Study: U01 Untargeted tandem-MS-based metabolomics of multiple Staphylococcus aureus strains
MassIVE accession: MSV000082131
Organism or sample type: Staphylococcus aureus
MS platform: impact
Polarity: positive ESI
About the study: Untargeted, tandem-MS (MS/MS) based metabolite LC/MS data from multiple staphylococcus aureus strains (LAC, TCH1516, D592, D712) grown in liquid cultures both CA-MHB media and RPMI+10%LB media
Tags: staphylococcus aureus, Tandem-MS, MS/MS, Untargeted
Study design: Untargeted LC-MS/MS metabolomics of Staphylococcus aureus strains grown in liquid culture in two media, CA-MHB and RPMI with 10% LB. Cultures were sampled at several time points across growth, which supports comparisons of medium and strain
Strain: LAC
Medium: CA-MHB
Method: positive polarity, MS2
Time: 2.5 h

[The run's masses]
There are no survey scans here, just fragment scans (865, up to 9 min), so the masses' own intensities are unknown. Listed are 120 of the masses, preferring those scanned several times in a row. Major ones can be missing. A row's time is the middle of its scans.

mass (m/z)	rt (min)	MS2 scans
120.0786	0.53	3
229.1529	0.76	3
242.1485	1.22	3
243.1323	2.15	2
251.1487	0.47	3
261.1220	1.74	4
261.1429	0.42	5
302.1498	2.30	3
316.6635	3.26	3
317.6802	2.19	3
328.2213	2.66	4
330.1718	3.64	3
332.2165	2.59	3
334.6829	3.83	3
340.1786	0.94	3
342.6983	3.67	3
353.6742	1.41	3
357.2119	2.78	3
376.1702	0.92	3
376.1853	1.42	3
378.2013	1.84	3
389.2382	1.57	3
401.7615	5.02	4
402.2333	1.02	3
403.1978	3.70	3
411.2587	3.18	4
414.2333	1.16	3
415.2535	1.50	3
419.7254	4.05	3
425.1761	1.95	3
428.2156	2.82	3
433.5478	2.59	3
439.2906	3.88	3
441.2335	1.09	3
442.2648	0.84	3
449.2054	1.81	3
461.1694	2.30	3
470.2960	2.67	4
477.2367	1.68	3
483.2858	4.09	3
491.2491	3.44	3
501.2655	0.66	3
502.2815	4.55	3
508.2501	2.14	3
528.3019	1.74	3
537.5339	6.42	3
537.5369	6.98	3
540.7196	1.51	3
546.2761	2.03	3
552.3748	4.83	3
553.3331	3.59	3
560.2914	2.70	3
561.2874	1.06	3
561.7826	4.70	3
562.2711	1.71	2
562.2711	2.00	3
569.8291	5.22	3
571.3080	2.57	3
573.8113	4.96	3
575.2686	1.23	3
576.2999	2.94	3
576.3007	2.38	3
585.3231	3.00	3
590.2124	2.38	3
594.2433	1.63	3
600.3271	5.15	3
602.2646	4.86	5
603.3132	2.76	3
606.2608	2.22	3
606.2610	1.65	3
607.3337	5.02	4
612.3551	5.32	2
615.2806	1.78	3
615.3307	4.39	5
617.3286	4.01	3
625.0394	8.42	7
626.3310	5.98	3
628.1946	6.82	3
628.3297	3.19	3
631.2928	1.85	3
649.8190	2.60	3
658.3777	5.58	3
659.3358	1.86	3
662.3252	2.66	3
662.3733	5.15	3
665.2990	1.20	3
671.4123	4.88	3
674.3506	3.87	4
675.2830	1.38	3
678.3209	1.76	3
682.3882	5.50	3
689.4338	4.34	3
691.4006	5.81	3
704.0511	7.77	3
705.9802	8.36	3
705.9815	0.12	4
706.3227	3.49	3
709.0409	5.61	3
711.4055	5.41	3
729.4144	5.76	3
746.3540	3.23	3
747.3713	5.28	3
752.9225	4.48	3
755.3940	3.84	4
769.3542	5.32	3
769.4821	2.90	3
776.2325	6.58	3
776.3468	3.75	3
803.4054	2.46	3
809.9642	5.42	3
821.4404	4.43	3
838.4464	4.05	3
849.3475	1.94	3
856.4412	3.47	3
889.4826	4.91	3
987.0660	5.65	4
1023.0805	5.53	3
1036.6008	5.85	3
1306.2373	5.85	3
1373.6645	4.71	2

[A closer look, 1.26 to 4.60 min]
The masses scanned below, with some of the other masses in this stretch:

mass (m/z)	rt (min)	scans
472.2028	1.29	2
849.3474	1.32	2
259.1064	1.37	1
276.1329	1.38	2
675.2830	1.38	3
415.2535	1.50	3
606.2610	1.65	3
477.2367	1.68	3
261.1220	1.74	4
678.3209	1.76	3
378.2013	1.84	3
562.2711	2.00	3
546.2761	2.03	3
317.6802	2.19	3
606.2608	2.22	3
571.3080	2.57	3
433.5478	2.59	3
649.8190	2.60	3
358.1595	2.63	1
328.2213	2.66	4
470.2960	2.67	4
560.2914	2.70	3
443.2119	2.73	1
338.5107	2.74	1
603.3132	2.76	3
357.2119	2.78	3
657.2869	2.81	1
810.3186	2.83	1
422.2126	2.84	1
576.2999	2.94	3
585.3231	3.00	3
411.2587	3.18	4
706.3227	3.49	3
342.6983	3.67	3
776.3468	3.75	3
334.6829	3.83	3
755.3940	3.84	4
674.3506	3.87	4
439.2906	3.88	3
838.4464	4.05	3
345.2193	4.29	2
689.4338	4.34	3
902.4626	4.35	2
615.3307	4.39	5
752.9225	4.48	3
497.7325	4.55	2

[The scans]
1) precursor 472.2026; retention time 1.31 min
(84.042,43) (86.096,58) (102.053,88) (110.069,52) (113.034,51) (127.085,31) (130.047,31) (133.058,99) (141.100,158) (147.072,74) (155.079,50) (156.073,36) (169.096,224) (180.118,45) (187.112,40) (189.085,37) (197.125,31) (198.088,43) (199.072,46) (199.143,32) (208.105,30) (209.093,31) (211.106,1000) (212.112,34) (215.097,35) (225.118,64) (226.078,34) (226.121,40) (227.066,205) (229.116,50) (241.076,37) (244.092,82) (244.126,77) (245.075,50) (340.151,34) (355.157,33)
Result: Likely formula C19H29N5O9 ([M+H]+, ion C19H30N5O9+). (p = 0.88). Likely class: Carboxylic acids and derivatives. This scan alone may not settle the call.
Peak assignments: 245.075 C9H13N2O6+; 244.092 C9H14N3O5+; 227.066 C9H11N2O5+; 226.121 C15H16NO+; 225.118 C6H17N4O5+; 211.106 C10H15N2O3+; 199.072 C8H11N2O4+; 169.096 C8H13N2O2+; 113.034 C4H5N2O2+; 110.069 C5H8N3+; 86.096 C5H12N+

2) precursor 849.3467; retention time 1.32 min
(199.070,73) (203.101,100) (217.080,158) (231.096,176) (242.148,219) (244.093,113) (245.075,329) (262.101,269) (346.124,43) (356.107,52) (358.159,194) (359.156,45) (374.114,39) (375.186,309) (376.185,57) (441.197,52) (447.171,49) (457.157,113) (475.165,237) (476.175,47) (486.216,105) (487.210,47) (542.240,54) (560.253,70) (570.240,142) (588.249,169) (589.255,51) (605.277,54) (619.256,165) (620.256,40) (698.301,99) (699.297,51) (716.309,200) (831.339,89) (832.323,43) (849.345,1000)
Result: Best ion formula, uncertain: C33H53N8O18+. (p = 0.67).
Peak assignments: 849.345 precursor; 832.323 C33H50N7O18+ (NH3 lost); 831.339 C33H51N8O17+ (H2O lost); 262.101 C9H16N3O6+; 242.148 C11H20N3O3+; 217.080 C8H13N2O5+; 199.070 C8H11N2O4+

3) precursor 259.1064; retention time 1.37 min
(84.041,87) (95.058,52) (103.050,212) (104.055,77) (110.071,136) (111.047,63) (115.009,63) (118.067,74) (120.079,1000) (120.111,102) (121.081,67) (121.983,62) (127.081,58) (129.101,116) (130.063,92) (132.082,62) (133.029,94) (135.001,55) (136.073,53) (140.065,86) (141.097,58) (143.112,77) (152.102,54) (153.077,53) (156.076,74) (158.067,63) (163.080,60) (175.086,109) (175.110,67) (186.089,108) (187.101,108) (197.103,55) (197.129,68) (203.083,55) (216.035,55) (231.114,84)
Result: Likely formula C14H14N2O3 ([M+H]+, ion C14H15N2O3+). This scan alone may not settle the call. (p = 0.84).
Peak assignments: 186.089 C12H12NO+ (C2H3NO2 lost); 175.110 C12H15O+ (C2N2O2 lost); 175.086 C10H11N2O+ (C4H4O2 lost); 133.029 C8H5O2+; 130.063 C9H8N+; 120.079 C8H10N+; 103.050 C3H7N2O2+

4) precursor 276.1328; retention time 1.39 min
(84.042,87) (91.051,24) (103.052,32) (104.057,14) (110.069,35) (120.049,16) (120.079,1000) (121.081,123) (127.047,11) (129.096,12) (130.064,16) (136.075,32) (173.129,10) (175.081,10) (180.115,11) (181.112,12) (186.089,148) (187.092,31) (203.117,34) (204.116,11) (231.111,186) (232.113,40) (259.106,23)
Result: Tentatively Cyclo(S-Phe-S-Gln), NC(=O)CCC1NC(=O)C(Cc2ccccc2)NC1=O or a related isomer (C14H17N3O3, [M+H]+). (p = 0.66). Likely class: Carboxylic acids and derivatives.
Peak assignments: 231.111 C13H15N2O2+ (CH3NO lost); 186.089 C12H12NO+ (C2H6N2O2 lost)

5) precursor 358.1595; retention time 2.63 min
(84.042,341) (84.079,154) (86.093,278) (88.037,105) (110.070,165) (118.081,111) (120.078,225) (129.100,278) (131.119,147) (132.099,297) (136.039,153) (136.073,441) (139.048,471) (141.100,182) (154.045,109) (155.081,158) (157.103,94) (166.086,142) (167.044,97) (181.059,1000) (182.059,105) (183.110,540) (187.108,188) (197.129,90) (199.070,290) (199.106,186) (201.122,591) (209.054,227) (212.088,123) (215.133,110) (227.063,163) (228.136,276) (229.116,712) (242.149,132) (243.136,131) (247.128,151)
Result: Best ion formula, uncertain: C15H24N3O7+. (p = 0.76).
Peak assignments: 247.128 C10H19N2O5+; 242.149 C11H20N3O3+; 229.116 C10H17N2O4+; 212.088 C5H14N3O6+; 209.054 C9H9N2O4+; 201.122 C9H17N2O3+; 199.106 C9H15N2O3+; 199.070 C8H11N2O4+; 197.129 C10H17N2O2+; 187.108 C8H15N2O3+; 182.059 C12H8NO+; 181.059 C8H9N2O3+; 167.044 C7H7N2O3+; 166.086 C9H12NO2+; 155.081 C7H11N2O2+; 139.048 C6H7N2O2+; 136.039 C7H6NO2+; 129.100 C6H13N2O+; 110.070 C5H8N3+

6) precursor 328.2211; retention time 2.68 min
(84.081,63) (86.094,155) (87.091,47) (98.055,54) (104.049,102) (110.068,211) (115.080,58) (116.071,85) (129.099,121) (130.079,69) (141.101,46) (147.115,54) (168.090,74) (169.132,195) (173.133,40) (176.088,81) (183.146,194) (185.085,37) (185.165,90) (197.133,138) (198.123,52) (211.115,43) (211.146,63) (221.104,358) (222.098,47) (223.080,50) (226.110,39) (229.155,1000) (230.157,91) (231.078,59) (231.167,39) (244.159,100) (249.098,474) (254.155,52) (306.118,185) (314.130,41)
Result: Composition C16H30N3O4+; not identified further. This scan alone may not settle the call.

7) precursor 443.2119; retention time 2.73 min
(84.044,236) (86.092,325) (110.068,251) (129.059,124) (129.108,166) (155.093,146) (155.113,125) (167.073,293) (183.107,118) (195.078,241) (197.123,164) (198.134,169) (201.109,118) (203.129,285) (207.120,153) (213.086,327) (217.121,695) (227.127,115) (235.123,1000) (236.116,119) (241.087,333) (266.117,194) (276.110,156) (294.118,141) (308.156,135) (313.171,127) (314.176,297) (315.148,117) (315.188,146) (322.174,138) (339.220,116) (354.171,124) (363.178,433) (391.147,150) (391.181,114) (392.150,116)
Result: Likely formula C19H32N4O9 ([M+H-H2O]+, ion C19H31N4O8+). This scan alone may not settle the call. (p = 0.72).
Peak assignments: 391.181 C15H27N4O8+ (C4H4 lost); 322.174 C16H24N3O4+; 315.148 C9H23N4O8+; 294.118 C11H20NO8+; 266.117 C17H16NO2+; 236.116 C15H14N3+; 235.123 C16H15N2+; 217.121 C14H17O2+; 213.086 C9H13N2O4+; 197.123 C5H17N4O4+; 183.107 C4H15N4O4+; 155.093 C6H11N4O+; 84.044 C4H6NO+

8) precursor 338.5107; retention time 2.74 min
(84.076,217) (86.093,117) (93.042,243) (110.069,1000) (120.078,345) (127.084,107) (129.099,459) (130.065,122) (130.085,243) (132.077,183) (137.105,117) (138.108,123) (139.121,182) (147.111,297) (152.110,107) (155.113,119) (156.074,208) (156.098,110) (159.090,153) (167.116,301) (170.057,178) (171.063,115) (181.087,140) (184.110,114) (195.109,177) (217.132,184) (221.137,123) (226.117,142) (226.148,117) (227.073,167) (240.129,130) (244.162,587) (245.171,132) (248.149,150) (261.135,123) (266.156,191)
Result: Low-mass fragments fit 130.065 C9H8N+. Formula: undetermined. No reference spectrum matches.

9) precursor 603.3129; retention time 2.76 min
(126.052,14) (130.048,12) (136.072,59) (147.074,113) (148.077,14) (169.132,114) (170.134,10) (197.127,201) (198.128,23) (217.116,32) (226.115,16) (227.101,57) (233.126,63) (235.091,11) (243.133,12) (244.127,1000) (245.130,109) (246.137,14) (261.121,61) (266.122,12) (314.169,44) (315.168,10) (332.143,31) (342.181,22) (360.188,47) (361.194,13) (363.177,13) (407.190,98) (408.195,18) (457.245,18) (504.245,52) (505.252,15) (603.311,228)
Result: [M+H]+ of C29H42N6O8; probably CC(C)C(N)C(=O)N1CCCC1C(=O)NC(Cc1ccc(O)cc1)C(=O)N1CCCC1C(=O)NC(CCC(N)=O)C(=O)O or a near isomer. (p = 0.80). Likely class: Polypeptides.
Peak assignments: 603.311 precursor; 504.245 C24H34N5O7+ (C5H9NO lost); 314.169 C14H24N3O5+; 261.121 C14H17N2O3+; 244.127 C10H18N3O4+; 197.127 C10H17N2O2+; 169.132 C9H17N2O+

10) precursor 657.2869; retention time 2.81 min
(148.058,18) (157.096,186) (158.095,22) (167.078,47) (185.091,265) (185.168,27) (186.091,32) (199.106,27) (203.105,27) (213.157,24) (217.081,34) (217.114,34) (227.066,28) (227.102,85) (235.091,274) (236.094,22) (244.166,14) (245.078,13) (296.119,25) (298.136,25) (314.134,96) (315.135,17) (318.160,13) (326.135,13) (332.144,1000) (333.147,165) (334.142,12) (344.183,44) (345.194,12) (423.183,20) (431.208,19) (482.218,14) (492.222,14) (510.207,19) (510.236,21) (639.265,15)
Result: Best ion formula, uncertain: C29H42N6NaO10+. Another ion of the same compound would help confirm this. (p = 0.71).
Peak assignments: 185.091 C8H13N2O3+; 157.096 C7H13N2O2+

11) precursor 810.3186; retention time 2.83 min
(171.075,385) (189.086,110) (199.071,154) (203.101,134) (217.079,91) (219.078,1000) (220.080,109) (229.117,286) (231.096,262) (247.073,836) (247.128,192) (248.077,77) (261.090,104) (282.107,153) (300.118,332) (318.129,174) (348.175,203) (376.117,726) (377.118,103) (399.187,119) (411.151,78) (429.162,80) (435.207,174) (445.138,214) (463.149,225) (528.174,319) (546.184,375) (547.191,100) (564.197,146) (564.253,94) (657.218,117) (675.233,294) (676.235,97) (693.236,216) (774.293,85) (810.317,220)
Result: Best ion formula, uncertain: C31H52N7O16S+. (p = 0.66).
Candidates for C31H51N7O16S [M+H]+, with the chance of each: CSCCC(NC(=O)C(N)CC(=O)O)C(=O)NC(CCC(=O)O)C(=O)NC(CO)C(=O)NC(C(=O)NC(CCC(=O)O)C(=O)NC(C(=O)O)C(C)C)C(C)O (in silico): 0.12; not listed: 0.88
Peak assignments: 810.317 precursor; 774.293 C31H48N7O14S+ (2 H2O lost); 189.086 C7H13N2O4+; 171.075 C7H11N2O3+

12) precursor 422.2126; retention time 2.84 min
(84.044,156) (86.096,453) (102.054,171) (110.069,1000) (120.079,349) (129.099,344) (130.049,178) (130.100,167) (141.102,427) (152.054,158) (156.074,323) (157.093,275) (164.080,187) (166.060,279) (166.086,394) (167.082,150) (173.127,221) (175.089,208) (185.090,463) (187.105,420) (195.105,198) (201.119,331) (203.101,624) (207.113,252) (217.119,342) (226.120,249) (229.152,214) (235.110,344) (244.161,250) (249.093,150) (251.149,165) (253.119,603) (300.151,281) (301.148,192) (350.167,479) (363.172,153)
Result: Low-mass fragments fit 130.049 C5H8NO3+, 102.054 C4H8NO2+, 86.096 C5H12N+, 84.044 C4H6NO+. Formula: undetermined. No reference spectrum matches.

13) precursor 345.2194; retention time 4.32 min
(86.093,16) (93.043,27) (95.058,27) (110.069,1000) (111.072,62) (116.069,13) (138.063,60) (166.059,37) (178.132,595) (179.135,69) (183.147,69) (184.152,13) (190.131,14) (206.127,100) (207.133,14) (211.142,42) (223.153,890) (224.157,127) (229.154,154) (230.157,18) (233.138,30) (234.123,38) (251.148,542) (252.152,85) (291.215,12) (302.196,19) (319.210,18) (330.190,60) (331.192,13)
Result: Likely magnesium adduct ion: MgC13H34N2O5Na+. (p = 0.51)

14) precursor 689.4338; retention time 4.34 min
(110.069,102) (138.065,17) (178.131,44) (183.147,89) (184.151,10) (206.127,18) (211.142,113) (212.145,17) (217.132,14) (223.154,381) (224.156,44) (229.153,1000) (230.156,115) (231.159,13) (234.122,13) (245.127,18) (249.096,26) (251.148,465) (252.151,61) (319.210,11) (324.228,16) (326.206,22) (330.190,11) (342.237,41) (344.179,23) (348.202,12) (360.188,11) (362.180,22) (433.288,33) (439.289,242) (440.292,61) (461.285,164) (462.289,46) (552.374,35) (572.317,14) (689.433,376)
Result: Tentatively CC(C)CC(NC(=O)C1CCCN1C(=O)C(CC(C)C)NC(=O)C1CCCN1C(=O)C(CC(C)C)NC(=O)C(N)Cc1cnc[nH]1)C(=O)O or a related isomer (C34H56N8O7, [M+H]+). (p = 0.51).
Candidates for C34H56N8O7 [M+H]+, with the chance of each: CC(C)CC(NC(=O)C1CCCN1C(=O)C(CC(C)C)NC(=O)C1CCCN1C(=O)C(CC(C)C)NC(=O)C(N)Cc1cnc[nH]1)C(=O)O: 0.31; CC(C)CC(N)C(=O)NC(Cc1cnc[nH]1)C(=O)NC(CC(C)C)C(=O)N1CCCC1C(=O)NC(CC(C)C)C(=O)N1CCCC1C(=O)O: 0.04; not listed: 0.65
Peak assignments: 689.433 precursor; 229.153 C11H21N2O3+; 178.131 C10H16N3+

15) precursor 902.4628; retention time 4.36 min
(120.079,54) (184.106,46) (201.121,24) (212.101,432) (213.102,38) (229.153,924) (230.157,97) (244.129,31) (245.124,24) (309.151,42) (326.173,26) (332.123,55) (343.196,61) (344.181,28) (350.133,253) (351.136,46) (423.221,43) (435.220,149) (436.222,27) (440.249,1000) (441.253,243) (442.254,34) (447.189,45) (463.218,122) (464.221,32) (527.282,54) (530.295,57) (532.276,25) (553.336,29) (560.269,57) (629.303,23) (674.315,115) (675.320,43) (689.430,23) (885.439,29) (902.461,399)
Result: Tentatively CCC(C)C(NC(=O)C1CCCN1C(=O)C(CC(N)=O)NC(=O)C1CCCN1C(=O)C(NC(=O)C(CC(=O)O)NC(=O)C(CO)NC(=O)C(N)Cc1ccccc1)C(C)CC)C(=O)O or a related isomer (C42H63N9O13, [M+H]+). (p = 0.51). Likely class: Peptidomimetics.
Candidates for C42H63N9O13 [M+H]+, with the chance of each: CCC(C)C(NC(=O)C1CCCN1C(=O)C(CC(N)=O)NC(=O)C1CCCN1C(=O)C(NC(=O)C(CC(=O)O)NC(=O)C(CO)NC(=O)C(N)Cc1ccccc1)C(C)CC)C(=O)O: 0.28; not listed: 0.72

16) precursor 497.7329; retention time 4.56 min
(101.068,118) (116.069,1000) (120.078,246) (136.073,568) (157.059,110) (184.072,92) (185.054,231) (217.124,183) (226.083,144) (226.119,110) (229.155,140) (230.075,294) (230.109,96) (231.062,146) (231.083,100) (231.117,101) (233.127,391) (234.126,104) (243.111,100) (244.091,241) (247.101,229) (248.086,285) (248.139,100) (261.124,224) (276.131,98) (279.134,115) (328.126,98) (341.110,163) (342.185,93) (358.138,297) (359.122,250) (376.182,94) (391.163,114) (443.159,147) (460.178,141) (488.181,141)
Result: Low-mass fragments fit 116.069 C5H10NO2+. Formula: undetermined. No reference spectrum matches.

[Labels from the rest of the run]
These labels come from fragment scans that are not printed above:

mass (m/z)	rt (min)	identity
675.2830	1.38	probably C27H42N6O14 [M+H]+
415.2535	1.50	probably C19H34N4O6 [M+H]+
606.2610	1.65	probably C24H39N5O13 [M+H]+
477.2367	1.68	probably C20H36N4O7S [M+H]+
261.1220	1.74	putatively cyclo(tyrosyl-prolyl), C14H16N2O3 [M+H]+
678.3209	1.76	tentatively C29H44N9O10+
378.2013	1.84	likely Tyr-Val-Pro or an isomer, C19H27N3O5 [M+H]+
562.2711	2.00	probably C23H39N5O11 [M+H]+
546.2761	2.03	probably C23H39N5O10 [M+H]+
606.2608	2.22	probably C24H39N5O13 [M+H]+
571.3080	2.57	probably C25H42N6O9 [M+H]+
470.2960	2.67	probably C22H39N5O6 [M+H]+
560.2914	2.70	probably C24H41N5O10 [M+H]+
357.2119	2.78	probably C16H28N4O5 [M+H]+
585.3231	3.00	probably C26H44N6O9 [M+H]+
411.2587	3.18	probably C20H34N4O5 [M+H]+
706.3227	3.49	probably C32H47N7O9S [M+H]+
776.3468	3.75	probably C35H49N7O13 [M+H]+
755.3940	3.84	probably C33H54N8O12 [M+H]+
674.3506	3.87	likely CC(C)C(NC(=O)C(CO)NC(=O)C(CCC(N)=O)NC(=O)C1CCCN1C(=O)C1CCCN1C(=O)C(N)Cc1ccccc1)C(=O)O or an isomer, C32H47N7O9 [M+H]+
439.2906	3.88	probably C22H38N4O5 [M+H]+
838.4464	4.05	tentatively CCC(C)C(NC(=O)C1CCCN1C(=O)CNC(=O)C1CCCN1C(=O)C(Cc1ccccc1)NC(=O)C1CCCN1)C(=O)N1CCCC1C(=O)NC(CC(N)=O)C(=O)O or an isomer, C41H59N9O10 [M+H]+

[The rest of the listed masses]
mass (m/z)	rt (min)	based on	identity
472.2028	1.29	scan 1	probably C19H29N5O9 [M+H]+
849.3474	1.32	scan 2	tentatively C33H53N8O18+
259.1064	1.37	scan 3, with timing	probably [M+H-NH3]+ of the molecule that gives 276.1329 (tentatively Cyclo(S-Phe-S-Gln) or an isomer)
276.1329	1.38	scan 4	tentatively Cyclo(S-Phe-S-Gln) or an isomer, C14H17N3O3 [M+H]+
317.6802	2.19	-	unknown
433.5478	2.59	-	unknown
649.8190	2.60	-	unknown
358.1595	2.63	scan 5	tentatively C15H24N3O7+
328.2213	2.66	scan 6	probably C16H30N3O4+
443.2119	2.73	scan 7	probably C19H32N4O9 [M+H-H2O]+
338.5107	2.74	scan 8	unknown
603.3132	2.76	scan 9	likely CC(C)C(N)C(=O)N1CCCC1C(=O)NC(Cc1ccc(O)cc1)C(=O)N1CCCC1C(=O)NC(CCC(N)=O)C(=O)O or an isomer, C29H42N6O8 [M+H]+
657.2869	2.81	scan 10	tentatively C29H42N6NaO10+
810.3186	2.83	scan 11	tentatively C31H52N7O16S+
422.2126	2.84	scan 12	unknown
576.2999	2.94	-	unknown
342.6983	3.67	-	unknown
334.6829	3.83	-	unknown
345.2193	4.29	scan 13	probably a magnesium adduct ion
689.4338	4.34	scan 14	tentatively CC(C)CC(NC(=O)C1CCCN1C(=O)C(CC(C)C)NC(=O)C1CCCN1C(=O)C(CC(C)C)NC(=O)C(N)Cc1cnc[nH]1)C(=O)O or an isomer, C34H56N8O7 [M+H]+
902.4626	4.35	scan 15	tentatively CCC(C)C(NC(=O)C1CCCN1C(=O)C(CC(N)=O)NC(=O)C1CCCN1C(=O)C(NC(=O)C(CC(=O)O)NC(=O)C(CO)NC(=O)C(N)Cc1ccccc1)C(C)CC)C(=O)O or an isomer, C42H63N9O13 [M+H]+
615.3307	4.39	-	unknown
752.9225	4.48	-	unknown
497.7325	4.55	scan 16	unknown

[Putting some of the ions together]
- At 1.38 min, 2 masses probably come from one molecule, tentatively Cyclo(S-Phe-S-Gln) or an isomer (C14H17N3O3): 276.1329 [M+H]+ and 259.1064 [M+H-NH3]+.